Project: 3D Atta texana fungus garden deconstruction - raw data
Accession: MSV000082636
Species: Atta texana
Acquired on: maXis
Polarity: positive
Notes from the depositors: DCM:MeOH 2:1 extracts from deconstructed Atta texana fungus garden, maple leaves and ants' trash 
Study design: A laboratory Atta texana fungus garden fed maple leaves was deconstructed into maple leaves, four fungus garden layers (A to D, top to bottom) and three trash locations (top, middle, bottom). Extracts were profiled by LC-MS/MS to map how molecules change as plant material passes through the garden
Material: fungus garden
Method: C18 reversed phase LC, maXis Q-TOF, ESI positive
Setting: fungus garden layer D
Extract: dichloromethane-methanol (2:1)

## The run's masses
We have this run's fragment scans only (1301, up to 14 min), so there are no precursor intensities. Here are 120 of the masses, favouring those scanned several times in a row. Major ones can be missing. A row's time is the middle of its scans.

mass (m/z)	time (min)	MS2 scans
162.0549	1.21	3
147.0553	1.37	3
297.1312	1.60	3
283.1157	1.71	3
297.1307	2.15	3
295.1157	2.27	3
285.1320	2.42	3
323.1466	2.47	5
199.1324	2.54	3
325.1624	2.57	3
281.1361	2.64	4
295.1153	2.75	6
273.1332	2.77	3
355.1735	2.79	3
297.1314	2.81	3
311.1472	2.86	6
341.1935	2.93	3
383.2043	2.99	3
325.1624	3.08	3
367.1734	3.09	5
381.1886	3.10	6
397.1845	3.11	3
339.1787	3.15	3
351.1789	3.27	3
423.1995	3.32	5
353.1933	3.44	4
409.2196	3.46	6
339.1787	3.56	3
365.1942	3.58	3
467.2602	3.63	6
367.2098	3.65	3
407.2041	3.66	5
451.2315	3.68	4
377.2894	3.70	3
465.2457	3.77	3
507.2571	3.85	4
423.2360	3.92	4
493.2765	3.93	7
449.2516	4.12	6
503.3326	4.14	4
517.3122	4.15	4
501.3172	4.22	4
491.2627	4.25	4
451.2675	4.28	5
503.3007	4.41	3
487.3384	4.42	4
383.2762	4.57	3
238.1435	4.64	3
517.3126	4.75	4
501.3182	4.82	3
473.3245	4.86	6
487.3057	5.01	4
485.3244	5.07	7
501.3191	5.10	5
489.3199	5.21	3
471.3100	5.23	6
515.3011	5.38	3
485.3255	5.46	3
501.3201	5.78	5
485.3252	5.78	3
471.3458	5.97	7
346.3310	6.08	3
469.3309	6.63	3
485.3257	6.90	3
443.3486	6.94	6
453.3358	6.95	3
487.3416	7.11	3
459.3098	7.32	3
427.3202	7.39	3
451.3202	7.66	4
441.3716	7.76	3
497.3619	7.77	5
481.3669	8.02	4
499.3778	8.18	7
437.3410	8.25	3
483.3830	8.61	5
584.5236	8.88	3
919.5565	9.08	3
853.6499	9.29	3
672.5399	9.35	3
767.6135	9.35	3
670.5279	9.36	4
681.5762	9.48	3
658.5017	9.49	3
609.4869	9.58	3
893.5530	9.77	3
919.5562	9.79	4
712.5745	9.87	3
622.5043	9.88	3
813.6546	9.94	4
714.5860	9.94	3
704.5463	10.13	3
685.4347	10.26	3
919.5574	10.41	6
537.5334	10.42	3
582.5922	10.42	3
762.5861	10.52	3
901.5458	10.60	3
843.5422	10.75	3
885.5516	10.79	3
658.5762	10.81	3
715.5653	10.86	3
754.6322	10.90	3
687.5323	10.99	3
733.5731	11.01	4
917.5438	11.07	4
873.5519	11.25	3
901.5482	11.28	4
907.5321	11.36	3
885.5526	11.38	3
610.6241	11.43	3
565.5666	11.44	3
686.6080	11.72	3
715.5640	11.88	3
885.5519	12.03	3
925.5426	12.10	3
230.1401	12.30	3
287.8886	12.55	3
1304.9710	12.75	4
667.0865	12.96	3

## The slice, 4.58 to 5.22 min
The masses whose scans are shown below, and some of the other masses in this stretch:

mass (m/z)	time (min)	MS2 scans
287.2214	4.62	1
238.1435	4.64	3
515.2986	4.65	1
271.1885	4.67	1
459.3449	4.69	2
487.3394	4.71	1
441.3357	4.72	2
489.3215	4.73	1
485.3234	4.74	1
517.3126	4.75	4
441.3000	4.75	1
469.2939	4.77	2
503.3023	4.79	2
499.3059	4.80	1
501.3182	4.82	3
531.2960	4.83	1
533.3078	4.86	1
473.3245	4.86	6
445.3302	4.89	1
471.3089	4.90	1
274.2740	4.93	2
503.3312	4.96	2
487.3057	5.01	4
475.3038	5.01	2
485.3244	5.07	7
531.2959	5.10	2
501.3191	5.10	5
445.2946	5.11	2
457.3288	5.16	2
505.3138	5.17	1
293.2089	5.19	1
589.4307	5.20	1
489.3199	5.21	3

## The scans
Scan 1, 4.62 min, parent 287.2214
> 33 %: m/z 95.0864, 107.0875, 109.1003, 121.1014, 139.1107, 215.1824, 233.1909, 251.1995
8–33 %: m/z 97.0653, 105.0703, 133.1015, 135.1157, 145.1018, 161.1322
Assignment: Fragment formulas: 251.1995 C16H27O2+, 109.1003 C8H13+. Likely formula C16H30O4 ([M+H]+, ion C16H31O4+).

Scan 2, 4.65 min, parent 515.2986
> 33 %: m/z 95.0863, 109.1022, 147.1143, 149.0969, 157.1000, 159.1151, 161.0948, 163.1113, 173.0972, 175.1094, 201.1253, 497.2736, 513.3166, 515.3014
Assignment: Best ion formula, uncertain: C30H43O7+. A better scan would help confirm this.

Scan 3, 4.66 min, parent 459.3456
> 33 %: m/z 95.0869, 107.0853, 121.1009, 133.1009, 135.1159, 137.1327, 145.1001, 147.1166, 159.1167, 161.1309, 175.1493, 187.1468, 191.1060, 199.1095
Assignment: Assigned product ions: 191.1060 C12H15O2+, 159.1167 C12H15+, 147.1166 C11H15+, 137.1327 C10H17+, 107.0853 C8H11+. Composition C29H47O4+; not identified further.

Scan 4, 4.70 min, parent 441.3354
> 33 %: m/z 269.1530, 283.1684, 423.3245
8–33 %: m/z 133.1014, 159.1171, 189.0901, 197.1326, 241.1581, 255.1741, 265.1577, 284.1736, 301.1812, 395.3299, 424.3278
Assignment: Composition C29H45O3+; not identified further.

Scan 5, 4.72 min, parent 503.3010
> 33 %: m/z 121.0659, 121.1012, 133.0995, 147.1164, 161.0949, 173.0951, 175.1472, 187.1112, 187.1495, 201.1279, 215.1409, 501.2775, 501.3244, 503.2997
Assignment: Best ion formula, uncertain: C29H43O7+.

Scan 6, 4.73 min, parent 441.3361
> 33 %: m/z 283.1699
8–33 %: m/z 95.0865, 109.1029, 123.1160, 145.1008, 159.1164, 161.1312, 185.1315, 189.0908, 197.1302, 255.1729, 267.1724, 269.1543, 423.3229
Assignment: Composition C29H45O3+; not identified further.

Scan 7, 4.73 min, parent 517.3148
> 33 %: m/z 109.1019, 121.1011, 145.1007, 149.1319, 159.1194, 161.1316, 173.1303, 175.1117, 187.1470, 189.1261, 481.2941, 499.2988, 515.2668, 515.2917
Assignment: Peaks explained: 481.2941 C30H41O5+, 187.1470 C14H19+, 175.1117 C12H15O+, 161.1316 C12H17+, 149.1319 C11H17+, 109.1019 C8H13+. Composition C30H45O7+; not identified further.

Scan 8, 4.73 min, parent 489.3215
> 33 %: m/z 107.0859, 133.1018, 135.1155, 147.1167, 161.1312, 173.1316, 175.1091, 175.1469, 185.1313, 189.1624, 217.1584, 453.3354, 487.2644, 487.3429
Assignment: Best ion formula, uncertain: C29H45O6+.

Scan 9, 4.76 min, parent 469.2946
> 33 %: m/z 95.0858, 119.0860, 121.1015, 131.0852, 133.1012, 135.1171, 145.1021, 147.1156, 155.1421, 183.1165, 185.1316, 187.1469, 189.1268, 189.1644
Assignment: Fragments: 185.1316 C14H17+, 155.1421 C10H19O+, 131.0852 C10H11+, 119.0860 C9H11+. Best ion formula, uncertain: C29H41O5+.

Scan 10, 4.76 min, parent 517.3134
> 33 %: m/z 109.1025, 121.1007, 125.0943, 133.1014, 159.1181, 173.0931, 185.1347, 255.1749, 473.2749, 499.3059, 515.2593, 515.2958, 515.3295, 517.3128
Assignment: Composition C30H45O7+; not identified further. A better scan would help confirm this.

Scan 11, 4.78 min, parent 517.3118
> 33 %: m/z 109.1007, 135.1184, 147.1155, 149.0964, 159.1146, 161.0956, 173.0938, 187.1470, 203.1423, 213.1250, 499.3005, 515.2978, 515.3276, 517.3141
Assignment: Best ion formula, uncertain: C28H46NaO7+. A better scan would help confirm this.

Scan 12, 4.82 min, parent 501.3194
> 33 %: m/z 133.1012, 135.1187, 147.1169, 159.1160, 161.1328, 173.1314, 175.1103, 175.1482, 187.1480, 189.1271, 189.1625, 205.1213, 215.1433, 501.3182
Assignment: Likely formula C30H44O6 ([M+H]+, ion C30H45O6+).

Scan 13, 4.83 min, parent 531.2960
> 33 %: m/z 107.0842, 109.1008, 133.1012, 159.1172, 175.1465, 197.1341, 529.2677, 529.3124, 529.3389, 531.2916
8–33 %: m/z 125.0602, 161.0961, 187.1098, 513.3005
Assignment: Composition C30H43O8+; not identified further. A better scan would help confirm this.

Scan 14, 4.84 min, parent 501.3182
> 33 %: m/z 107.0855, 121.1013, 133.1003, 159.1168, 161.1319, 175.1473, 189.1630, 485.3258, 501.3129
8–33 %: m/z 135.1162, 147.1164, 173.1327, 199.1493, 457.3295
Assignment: Likely formula C30H44O6 ([M+H]+, ion C30H45O6+). A better scan would help confirm this.

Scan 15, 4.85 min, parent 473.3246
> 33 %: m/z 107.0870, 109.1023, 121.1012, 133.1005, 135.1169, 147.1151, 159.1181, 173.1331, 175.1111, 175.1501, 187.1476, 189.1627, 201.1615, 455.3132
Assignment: Composition C29H45O5+; not identified further.

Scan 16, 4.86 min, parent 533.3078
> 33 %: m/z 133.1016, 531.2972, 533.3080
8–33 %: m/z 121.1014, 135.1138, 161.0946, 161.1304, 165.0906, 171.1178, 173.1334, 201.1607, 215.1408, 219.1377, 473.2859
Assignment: Best ion formula, uncertain: C28H46NaO8+.

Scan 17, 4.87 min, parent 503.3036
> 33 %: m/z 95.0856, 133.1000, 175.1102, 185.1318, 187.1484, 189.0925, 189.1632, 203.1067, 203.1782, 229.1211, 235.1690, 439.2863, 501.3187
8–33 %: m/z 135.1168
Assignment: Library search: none. No confident formula. Losses from the precursor: CH2O2 + H2O to 439.2863. Small ions: 95.0856 C7H11+.

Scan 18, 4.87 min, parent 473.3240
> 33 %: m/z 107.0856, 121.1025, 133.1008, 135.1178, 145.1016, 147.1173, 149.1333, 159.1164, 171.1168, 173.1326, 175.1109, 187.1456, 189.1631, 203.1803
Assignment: Composition C29H45O5+; not identified further. A better scan would help confirm this.

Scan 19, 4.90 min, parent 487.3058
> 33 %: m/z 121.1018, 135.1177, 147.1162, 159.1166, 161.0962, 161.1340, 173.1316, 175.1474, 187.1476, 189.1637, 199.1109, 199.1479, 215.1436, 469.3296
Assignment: Peaks explained: 189.1637 C14H21+, 187.1476 C14H19+, 147.1162 C11H15+. Best ion formula, uncertain: C29H43O6+.

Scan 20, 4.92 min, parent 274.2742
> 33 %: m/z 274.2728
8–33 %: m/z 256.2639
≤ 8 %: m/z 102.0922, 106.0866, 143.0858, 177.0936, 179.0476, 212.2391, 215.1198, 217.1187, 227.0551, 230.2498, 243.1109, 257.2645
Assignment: Composition C16H36NO2+; not identified further. A better scan would help confirm this.
Structure candidates, most likely first: Palmitic acid, CCCCCCCCCCCCCCCC(=O)O as [M+NH4]+: 0.23 | Lauryldiethanolamine, CCCCCCCCCCCCN(CCO)CCO as [M+H]+: 0.08 | something else: 0.69

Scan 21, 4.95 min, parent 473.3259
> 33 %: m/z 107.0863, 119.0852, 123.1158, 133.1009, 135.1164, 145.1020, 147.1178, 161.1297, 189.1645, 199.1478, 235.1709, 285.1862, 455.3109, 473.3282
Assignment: Composition C29H45O5+; not identified further.

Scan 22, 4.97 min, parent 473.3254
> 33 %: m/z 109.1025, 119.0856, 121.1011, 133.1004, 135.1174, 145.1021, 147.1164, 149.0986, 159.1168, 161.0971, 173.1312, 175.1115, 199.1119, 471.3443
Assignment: Peaks explained: 199.1119 C14H15O+, 175.1115 C12H15O+, 159.1168 C12H15+, 147.1164 C11H15+, 119.0856 C9H11+. Best ion formula, uncertain: C29H45O5+.

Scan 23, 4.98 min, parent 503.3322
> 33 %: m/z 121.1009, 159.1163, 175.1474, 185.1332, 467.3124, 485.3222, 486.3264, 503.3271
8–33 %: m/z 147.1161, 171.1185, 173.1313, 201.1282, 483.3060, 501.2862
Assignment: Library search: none. Candidate ion formulas, none certain: C28H48NaO6+ 0.13. Losses from the precursor: H2O to 485.3222, 2 H2O to 467.3124. Small ions: 159.1163 C12H15+, 147.1161 C11H15+.

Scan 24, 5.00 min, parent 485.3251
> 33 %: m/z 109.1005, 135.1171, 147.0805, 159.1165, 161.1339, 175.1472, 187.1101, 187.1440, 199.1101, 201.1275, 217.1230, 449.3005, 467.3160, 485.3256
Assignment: Fragment formulas: 467.3160 C30H43O4+, 217.1230 C14H17O2+, 201.1275 C14H17O+, 175.1472 C13H19+, 159.1165 C12H15+, 147.0805 C10H11O+. Likely formula C30H44O5 ([M+H]+, ion C30H45O5+).

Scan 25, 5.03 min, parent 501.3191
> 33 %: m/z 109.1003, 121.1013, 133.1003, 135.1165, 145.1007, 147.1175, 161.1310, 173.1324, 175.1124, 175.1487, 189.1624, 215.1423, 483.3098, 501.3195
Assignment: Best ion formula, uncertain: C30H45O6+.
Structure candidates for C30H44O6 [M+H]+, most likely first: C=C(C)C1CCC2(C(=O)O)CCC3(C(=O)O)C(CCC4C5(C)CCC(=O)C(C)(C)C5C(O)CC43C)C12: 0.20 | something else: 0.80

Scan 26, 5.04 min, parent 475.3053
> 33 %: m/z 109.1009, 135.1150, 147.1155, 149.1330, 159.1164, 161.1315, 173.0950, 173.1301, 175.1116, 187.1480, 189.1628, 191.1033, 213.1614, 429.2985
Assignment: Assigned ions: 187.1480 C14H19+, 109.1009 C8H13+. Likely formula C28H42O6 ([M+H]+, ion C28H43O6+).

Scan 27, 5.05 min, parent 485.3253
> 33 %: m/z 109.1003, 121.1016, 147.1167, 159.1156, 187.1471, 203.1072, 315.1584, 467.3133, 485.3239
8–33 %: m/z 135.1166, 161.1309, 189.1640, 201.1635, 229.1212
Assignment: Fragments: 467.3133 C30H43O4+, 315.1584 C19H23O4+, 203.1072 C13H15O2+, 187.1471 C14H19+, 147.1167 C11H15+, 109.1003 C8H13+. Composition C30H45O5+; not identified further.

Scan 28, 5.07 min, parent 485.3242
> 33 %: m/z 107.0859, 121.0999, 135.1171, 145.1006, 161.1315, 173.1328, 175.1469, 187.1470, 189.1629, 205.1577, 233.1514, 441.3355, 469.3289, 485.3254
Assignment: Composition C30H45O5+; not identified further. A better scan would help confirm this.

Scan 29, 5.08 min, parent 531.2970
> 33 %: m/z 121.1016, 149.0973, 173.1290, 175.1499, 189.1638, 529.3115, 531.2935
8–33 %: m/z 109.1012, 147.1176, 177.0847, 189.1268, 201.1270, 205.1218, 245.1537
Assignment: Composition C30H43O8+; not identified further. A better scan would help confirm this.

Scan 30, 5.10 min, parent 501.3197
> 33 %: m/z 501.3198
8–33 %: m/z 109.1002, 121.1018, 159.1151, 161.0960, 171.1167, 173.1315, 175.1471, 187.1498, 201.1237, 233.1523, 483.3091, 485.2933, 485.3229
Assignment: Assigned product ions: 483.3091 C30H43O5+, 109.1002 C8H13+. Composition C30H45O6+; not identified further.

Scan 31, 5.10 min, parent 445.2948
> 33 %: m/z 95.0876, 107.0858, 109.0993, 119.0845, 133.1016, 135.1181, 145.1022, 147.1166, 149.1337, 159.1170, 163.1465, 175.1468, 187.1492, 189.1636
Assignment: Composition C27H41O5+; not identified further.

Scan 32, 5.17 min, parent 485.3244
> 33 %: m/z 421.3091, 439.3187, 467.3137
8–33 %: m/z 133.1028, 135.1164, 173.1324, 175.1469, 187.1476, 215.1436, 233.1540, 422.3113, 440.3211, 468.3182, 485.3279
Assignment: Likely formula C30H44O5 ([M+H]+, ion C30H45O5+). Likely class: Prenol lipids.
Structure candidates for C30H44O5 [M+H]+, most likely first: C=C(C)C1CCC2(C(=O)O)CCC3(C(=O)O)C(CCC4C5(C)CCC(=O)C(C)(C)C5CCC43C)C12: 0.10 | CC1(C(=O)O)CC(O)C2(C)CCC3(C)C(=CC(=O)C4C5(C)CCC(=O)C(C)(C)C5CCC43C)C2C1: 0.03 | Propapyriogenin A2, CC1(C)CC2C3=CC(O)C4C5(C)CCC(=O)C(C)(C)C5CCC4(C)C3(C)CCC2(C(=O)O)CC1=O: 0.03 | something else: 0.84

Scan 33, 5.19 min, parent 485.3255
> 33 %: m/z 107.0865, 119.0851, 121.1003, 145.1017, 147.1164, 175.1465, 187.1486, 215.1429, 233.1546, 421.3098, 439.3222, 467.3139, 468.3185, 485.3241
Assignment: Fragments: 467.3139 C30H43O4+, 439.3222 C29H43O3+, 421.3098 C29H41O2+, 233.1546 C15H21O2+, 215.1429 C15H19O+, 187.1486 C14H19+. Composition C30H45O5+; not identified further.

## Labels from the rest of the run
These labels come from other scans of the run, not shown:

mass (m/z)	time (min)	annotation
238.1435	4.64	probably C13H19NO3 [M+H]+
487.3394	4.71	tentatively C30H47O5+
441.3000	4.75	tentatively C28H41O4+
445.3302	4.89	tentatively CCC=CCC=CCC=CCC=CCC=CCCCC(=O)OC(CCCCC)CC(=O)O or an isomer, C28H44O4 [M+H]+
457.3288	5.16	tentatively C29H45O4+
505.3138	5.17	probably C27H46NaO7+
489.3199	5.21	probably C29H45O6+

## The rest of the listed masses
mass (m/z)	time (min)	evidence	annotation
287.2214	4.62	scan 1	probably C16H30O4 [M+H]+
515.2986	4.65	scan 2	tentatively C30H43O7+
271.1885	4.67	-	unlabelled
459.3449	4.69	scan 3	C29H47O4+
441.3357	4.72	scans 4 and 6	C29H45O3+
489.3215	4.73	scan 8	tentatively C29H45O6+
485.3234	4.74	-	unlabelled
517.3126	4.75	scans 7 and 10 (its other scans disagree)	probably C30H45O7+
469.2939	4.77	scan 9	tentatively C29H41O5+
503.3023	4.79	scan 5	tentatively C29H43O7+
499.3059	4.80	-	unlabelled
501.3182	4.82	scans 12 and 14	probably C30H44O6 [M+H]+
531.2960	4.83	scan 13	probably C30H43O8+
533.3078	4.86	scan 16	tentatively C28H46NaO8+
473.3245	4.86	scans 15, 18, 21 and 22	C29H45O5+
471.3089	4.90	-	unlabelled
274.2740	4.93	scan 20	probably C16H36NO2+
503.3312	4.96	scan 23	unlabelled
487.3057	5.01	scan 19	tentatively C29H43O6+
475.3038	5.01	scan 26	probably C28H42O6 [M+H]+
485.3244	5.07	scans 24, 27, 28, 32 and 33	probably C30H44O5 [M+H]+
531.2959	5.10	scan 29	probably C30H43O8+
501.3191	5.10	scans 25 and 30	tentatively C30H45O6+
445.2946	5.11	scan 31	probably C27H41O5+
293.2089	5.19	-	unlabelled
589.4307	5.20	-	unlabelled